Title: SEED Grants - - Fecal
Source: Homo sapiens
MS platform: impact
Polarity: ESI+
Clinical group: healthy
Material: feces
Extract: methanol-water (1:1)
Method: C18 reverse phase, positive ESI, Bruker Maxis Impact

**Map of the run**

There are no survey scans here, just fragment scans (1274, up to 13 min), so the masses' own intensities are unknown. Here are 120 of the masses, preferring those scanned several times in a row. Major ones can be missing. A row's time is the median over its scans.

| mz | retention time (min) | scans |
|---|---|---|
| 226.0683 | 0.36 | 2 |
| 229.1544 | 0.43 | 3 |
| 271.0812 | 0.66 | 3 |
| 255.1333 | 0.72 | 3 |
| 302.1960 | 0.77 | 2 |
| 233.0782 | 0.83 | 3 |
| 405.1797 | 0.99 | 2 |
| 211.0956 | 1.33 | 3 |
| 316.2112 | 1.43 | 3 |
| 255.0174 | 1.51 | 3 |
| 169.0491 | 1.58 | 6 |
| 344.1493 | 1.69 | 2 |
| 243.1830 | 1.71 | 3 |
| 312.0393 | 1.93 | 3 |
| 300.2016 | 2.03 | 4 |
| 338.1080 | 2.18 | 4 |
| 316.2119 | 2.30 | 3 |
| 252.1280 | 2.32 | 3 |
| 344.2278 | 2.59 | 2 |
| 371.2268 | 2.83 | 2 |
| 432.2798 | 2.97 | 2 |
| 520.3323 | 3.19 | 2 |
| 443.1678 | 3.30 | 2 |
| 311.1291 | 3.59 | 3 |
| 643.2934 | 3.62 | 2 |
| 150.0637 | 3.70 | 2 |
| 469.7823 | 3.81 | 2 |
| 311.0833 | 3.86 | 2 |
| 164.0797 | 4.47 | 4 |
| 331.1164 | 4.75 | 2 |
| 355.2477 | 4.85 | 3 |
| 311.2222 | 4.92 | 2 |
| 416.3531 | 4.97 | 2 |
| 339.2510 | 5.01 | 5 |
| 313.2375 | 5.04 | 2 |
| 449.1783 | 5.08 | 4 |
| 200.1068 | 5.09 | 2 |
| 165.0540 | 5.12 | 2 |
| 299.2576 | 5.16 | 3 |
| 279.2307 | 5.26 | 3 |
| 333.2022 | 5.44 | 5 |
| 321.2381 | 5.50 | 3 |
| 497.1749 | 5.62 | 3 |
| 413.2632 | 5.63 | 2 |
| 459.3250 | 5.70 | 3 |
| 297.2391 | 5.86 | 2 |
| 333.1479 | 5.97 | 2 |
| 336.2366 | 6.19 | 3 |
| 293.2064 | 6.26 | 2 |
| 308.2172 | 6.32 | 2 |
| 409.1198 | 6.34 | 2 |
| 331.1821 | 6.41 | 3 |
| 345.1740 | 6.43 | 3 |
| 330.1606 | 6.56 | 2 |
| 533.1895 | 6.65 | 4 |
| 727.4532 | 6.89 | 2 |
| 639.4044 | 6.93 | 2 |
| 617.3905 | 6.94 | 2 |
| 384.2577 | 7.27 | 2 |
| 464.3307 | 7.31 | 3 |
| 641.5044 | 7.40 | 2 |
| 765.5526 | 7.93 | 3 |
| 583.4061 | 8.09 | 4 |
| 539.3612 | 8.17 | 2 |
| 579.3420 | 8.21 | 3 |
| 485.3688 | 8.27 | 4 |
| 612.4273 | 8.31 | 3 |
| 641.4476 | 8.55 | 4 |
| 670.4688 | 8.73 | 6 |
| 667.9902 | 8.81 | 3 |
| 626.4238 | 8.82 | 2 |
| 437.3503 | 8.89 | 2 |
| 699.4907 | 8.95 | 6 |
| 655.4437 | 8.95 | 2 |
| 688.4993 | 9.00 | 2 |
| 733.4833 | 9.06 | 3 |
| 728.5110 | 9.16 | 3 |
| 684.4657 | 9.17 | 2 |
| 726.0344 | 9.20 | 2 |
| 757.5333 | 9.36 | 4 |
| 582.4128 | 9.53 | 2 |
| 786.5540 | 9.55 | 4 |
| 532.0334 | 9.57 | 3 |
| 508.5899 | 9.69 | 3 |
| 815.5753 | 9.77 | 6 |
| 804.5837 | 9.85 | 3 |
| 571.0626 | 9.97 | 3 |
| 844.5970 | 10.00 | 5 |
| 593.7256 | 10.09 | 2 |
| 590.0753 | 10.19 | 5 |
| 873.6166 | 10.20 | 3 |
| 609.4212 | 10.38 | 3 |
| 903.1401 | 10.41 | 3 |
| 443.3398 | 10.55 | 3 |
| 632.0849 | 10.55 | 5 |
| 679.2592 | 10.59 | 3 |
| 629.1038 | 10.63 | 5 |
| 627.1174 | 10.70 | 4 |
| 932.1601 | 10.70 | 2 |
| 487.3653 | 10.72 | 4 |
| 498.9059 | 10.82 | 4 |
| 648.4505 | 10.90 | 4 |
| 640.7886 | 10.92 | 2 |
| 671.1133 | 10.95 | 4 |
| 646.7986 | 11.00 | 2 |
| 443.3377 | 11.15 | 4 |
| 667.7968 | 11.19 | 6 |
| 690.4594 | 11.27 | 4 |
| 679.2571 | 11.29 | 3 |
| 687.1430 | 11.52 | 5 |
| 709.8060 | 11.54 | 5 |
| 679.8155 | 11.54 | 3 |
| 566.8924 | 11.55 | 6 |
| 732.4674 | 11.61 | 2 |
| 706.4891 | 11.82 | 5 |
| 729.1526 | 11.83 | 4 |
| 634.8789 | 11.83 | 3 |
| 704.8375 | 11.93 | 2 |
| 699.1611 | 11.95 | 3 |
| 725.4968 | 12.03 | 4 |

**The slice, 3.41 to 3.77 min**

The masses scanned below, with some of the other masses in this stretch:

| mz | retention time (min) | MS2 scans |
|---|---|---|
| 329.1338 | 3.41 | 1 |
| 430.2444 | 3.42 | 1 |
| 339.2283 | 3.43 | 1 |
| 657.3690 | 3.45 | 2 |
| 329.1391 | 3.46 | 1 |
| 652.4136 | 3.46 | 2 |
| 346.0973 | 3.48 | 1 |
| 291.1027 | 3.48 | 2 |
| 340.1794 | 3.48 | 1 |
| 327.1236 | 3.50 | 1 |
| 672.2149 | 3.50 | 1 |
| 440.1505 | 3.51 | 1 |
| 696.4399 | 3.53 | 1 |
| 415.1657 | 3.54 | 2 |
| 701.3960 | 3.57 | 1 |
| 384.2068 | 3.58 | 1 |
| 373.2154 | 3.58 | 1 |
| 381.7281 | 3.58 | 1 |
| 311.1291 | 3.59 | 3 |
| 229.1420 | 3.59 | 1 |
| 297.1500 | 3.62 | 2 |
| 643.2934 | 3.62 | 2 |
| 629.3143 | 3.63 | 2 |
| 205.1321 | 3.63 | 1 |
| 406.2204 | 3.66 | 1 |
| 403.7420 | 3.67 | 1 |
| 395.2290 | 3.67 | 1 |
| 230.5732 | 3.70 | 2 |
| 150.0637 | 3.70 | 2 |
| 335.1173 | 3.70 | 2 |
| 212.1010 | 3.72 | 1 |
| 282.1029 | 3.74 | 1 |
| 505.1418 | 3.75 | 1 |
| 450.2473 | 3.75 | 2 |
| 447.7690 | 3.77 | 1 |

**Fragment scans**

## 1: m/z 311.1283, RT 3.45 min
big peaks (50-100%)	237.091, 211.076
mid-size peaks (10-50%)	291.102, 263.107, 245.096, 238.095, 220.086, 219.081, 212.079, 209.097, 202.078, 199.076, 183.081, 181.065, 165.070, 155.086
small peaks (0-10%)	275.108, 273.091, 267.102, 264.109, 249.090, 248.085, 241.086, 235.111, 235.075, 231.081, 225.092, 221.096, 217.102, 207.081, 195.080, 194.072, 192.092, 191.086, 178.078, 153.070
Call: The ion is C19H19O4+. May be an in-source fragment. (p = 0.92).
Peaks:
- m/z 275.108 C19H15O2+ (2 H2O lost)
- m/z 267.102 C17H15O3+ (C2H4O lost)
- m/z 263.107 C18H15O2+ (CH4O2 lost)
- m/z 249.090 C17H13O2+ (C2H6O2 lost)
- m/z 245.096 C18H13O+
- m/z 241.086 C15H13O3+ (C4H6O lost)
- m/z 237.091 C16H13O2+ (C3H6O2 lost)
- m/z 235.111 C17H15O+ (C2H4O3 lost)
- m/z 235.075 C16H11O2+ (C3H8O2 lost)
- m/z 231.081 C17H11O+
- m/z 225.092 C15H13O2+ (C4H6O2 lost)
- m/z 221.096 C16H13O+ (C3H6O3 lost)
- m/z 219.081 C16H11O+ (C3H8O3 lost)
- m/z 217.102 C17H13+ (C2H6O4 lost)
- m/z 211.076 C14H11O2+
- m/z 209.097 C15H13O+
- m/z 207.081 C15H11O+
- m/z 199.076 C13H11O2+
- m/z 195.080 C14H11O+
- m/z 191.086 C15H11+
- m/z 183.081 C13H11O+
- m/z 181.065 C13H9O+
- m/z 165.070 C13H9+
- m/z 155.086 C12H11+
- m/z 153.070 C12H9+

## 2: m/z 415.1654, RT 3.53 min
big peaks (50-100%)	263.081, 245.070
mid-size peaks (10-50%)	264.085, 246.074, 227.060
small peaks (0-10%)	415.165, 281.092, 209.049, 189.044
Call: Formula candidates: C17H27N4O6S+, score 0.08. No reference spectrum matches.

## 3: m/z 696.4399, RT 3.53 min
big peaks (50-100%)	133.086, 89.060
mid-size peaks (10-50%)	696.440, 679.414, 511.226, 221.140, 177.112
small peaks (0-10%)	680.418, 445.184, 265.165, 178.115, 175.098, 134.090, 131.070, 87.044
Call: Likely HO-PEG15-OH, OCCOCCOCCOCCOCCOCCOCCOCCOCCOCCOCCOCCOCCOCCOCCO (C30H62O16, [M+NH4]+). (p = 0.74). Likely class: Organooxygen compounds.
Peaks:
- m/z 696.440 C30H66NO16+ (precursor)
- m/z 679.414 C30H63O16+ (NH3 lost)
- m/z 511.226 C18H39O16+
- m/z 265.165 C12H25O6+
- m/z 177.112 C8H17O4+
- m/z 133.086 C6H13O3+
- m/z 131.070 C6H11O3+
- m/z 89.060 C4H9O2+
- m/z 87.044 C4H7O2+
Chance of each structure for C30H62O16 [M+NH4]+:
- HO-PEG15-OH, OCCOCCOCCOCCOCCOCCOCCOCCOCCOCCOCCOCCOCCOCCOCCO 0.74
- other 0.26

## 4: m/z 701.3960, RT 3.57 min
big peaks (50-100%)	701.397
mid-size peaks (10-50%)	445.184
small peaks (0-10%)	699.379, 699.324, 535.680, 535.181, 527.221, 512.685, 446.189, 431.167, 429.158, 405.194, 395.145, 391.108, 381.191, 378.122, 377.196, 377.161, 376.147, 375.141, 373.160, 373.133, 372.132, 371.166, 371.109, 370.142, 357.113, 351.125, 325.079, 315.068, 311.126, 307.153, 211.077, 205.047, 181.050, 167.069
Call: Elutes with scan 3, and the two masses fit one molecule, C30H62O16, as [M+NH4]+ there and [M+Na]+ here. That would make the ion C30H62NaO16+.

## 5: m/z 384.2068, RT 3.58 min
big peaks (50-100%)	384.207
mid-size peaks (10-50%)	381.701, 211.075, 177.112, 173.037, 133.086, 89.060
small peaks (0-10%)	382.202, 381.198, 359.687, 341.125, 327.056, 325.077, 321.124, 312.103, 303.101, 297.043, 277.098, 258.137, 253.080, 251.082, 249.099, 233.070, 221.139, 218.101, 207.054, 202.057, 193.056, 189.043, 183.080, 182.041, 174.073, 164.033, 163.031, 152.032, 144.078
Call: Low-mass fragments fit 89.060 C4H9O2+. Formula: undetermined. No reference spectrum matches.

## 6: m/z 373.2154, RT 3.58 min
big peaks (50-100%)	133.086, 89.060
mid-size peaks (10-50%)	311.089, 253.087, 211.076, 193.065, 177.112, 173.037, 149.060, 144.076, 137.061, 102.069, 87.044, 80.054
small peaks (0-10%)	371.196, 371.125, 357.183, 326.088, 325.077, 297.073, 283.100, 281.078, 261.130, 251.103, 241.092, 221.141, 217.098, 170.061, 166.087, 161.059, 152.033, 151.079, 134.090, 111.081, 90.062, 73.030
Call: Reads as magnesium adduct ion (MgC17H35NO4S+). (p = 0.54)

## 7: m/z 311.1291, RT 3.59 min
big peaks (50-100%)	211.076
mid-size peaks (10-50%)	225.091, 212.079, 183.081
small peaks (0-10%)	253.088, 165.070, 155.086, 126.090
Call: Ion C19H19O4+, likely [M+H]+ of C19H18O4; structure open. A better scan would help confirm this. (p = 0.82).
Peaks:
- m/z 253.088 C16H13O3+ (C3H6O lost)
- m/z 225.091 C15H13O2+ (C4H6O2 lost)
- m/z 211.076 C14H11O2+
- m/z 183.081 C13H11O+
- m/z 165.070 C13H9+
- m/z 155.086 C12H11+
Chance of each structure for C19H18O4 [M+H]+:
- O=C1CCc2ccc(O)c(c2)-c2cc(ccc2O)CCC2OC12 0.11
- O=C1Cc2ccc(O)c(c2)-c2cc(ccc2O)CCCC2OC12 0.09
- O=C1C=CCCc2ccc(O)c(c2)-c2cc(ccc2O)CC1O 0.04
- c1cc2c(cc1OCC1CO1)Cc1cc(OCC3CO3)ccc1-2 0.03
- other 0.73

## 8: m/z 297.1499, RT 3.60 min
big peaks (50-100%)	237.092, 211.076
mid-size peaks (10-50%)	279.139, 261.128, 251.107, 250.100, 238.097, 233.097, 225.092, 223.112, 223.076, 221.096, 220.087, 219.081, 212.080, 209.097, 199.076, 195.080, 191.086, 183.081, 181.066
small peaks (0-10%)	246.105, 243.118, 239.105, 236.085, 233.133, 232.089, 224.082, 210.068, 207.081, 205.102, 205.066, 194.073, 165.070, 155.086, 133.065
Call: Reads as metal adduct ion. (p = 0.77)

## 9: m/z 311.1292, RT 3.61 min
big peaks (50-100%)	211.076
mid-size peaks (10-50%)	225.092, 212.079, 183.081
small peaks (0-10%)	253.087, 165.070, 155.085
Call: Ion C19H19O4+, likely [M+H]+ of C19H18O4; structure open. A better scan would help confirm this. (p = 0.82).
Peaks:
- m/z 253.087 C16H13O3+ (C3H6O lost)
- m/z 225.092 C15H13O2+ (C4H6O2 lost)
- m/z 211.076 C14H11O2+
- m/z 183.081 C13H11O+
- m/z 165.070 C13H9+
- m/z 155.085 C12H11+
Chance of each structure for C19H18O4 [M+H]+:
- O=C1CCc2ccc(O)c(c2)-c2cc(ccc2O)CCC2OC12 0.11
- O=C1Cc2ccc(O)c(c2)-c2cc(ccc2O)CCCC2OC12 0.09
- O=C1C=CCCc2ccc(O)c(c2)-c2cc(ccc2O)CC1O 0.04
- c1cc2c(cc1OCC1CO1)Cc1cc(OCC3CO3)ccc1-2 0.03
- other 0.73

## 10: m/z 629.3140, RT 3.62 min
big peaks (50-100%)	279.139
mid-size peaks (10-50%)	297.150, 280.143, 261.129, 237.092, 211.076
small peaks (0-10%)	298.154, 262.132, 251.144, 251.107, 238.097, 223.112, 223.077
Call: The ion is C38H45O8+. (p = 0.99).
Peaks:
- m/z 279.139 C19H19O2+
- m/z 261.129 C19H17O+
- m/z 251.144 C18H19O+
- m/z 251.107 C17H15O2+
- m/z 237.092 C16H13O2+
- m/z 223.112 C16H15O+
- m/z 223.077 C15H11O2+
- m/z 211.076 C14H11O2+

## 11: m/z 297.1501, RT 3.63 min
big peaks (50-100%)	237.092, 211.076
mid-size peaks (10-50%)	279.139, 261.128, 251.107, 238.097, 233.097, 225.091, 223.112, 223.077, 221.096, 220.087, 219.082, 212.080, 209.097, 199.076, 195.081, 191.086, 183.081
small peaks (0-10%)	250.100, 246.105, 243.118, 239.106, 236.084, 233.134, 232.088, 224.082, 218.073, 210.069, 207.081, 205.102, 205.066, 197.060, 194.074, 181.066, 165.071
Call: Reads as metal adduct ion. (p = 0.77)

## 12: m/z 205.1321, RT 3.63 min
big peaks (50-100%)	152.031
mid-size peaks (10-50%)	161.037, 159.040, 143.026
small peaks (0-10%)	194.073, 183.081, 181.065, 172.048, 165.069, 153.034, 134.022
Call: Ion formula probably C10H18N2NaO+. This ion alone may not settle the call. Some main peaks are unassigned, so the spectrum may be mixed.

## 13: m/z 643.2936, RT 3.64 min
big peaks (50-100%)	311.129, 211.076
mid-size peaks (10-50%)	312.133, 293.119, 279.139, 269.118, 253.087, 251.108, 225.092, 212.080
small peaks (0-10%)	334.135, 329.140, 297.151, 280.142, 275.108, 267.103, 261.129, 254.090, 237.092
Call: Formula candidates: C31H47O14+, score 0.09. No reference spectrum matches.

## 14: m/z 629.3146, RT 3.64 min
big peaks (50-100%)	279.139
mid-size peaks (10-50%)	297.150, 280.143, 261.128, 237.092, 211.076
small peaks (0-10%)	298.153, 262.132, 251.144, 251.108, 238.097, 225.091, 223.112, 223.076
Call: The ion is C38H45O8+. (p = 0.99).
Peaks:
- m/z 279.139 C19H19O2+
- m/z 261.128 C19H17O+
- m/z 251.144 C18H19O+
- m/z 251.108 C17H15O2+
- m/z 237.092 C16H13O2+
- m/z 225.091 C15H13O2+
- m/z 223.112 C16H15O+
- m/z 223.076 C15H11O2+
- m/z 211.076 C14H11O2+

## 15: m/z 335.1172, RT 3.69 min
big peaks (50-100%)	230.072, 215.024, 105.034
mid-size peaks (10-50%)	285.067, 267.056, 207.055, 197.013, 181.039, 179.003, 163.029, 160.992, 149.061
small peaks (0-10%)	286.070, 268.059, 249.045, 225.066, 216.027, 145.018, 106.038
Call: Reads as metal adduct ion. (p = 0.66)

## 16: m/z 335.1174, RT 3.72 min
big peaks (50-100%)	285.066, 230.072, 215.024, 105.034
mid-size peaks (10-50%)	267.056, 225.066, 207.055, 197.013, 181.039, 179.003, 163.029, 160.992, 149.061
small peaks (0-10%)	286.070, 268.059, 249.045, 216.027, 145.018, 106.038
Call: Neutral losses: C5H8 to 267.056. Formula candidates: C15H19N4O3S+, score 0.43. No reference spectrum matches.

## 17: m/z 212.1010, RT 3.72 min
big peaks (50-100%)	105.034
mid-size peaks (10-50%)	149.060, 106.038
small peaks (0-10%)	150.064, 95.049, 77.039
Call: Formula candidates: C9H14N3O3+, score 0.16. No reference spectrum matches.

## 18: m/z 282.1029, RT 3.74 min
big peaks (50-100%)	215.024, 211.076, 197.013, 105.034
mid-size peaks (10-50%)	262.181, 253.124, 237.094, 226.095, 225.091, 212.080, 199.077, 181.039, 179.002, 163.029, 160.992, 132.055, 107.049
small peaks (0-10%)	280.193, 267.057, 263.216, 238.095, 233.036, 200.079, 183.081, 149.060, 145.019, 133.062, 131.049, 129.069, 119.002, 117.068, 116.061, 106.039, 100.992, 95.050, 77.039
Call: Formula: undetermined. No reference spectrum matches.

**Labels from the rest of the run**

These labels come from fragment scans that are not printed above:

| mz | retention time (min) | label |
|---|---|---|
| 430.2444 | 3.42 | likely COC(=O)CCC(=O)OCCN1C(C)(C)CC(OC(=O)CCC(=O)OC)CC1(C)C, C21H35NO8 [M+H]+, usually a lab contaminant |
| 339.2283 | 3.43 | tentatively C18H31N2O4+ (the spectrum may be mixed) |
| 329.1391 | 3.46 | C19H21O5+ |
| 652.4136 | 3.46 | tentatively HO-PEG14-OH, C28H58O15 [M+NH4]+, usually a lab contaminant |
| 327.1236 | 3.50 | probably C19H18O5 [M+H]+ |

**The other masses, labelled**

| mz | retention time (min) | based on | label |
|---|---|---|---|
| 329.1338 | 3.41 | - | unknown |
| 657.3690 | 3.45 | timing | probably [M+Na]+ of the molecule that gives 652.4136 (tentatively HO-PEG14-OH), usually a lab contaminant |
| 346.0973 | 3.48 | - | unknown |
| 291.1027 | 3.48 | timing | probably [M+H-2H2O]+ of the molecule that gives 327.1236 (C19H18O5) |
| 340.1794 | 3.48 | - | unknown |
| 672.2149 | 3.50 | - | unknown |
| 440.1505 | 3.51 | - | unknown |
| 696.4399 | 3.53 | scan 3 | likely HO-PEG15-OH, C30H62O16 [M+NH4]+, usually a lab contaminant |
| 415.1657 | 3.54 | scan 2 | unknown |
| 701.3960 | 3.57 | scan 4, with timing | probably [M+Na]+ of the molecule that gives 696.4399 (likely HO-PEG15-OH), usually a lab contaminant |
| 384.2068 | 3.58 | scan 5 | unknown |
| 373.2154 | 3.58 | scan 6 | probably a magnesium adduct ion |
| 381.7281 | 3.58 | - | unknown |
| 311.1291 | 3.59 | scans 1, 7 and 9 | probably C19H18O4 [M+H]+ |
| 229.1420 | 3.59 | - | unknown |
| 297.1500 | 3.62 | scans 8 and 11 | probably a metal adduct ion |
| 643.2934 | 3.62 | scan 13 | unknown |
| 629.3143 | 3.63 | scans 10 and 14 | C38H45O8+ |
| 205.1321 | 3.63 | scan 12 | tentatively C10H18N2NaO+ (the spectrum may be mixed) |
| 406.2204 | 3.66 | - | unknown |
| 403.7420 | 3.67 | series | probably an ethoxylated polymer, in a series 44.026 Da apart in neutral mass |
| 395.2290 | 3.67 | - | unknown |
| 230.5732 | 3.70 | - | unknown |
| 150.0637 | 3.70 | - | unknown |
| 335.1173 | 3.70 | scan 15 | probably a metal adduct ion |
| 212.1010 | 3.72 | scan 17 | unknown |
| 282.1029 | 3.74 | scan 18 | unknown |
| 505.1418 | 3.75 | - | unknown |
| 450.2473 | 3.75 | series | probably an ethoxylated polymer, in a series 44.026 Da apart in neutral mass |
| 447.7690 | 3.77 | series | probably an ethoxylated polymer, in a series 44.026 Da apart in neutral mass |

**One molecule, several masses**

- At 3.46 min, 2 masses probably come from one molecule, tentatively HO-PEG14-OH (C28H58O15), usually a lab contaminant: 652.4136 [M+NH4]+ and 657.3690 [M+Na]+.
- At 3.50 min, 2 masses probably come from one molecule, C19H18O5: 327.1236 [M+H]+ and 291.1027 [M+H-2H2O]+.
- At 3.53 min, 2 masses probably come from one molecule, likely HO-PEG15-OH (C30H62O16), usually a lab contaminant: 696.4399 [M+NH4]+ and 701.3960 [M+Na]+.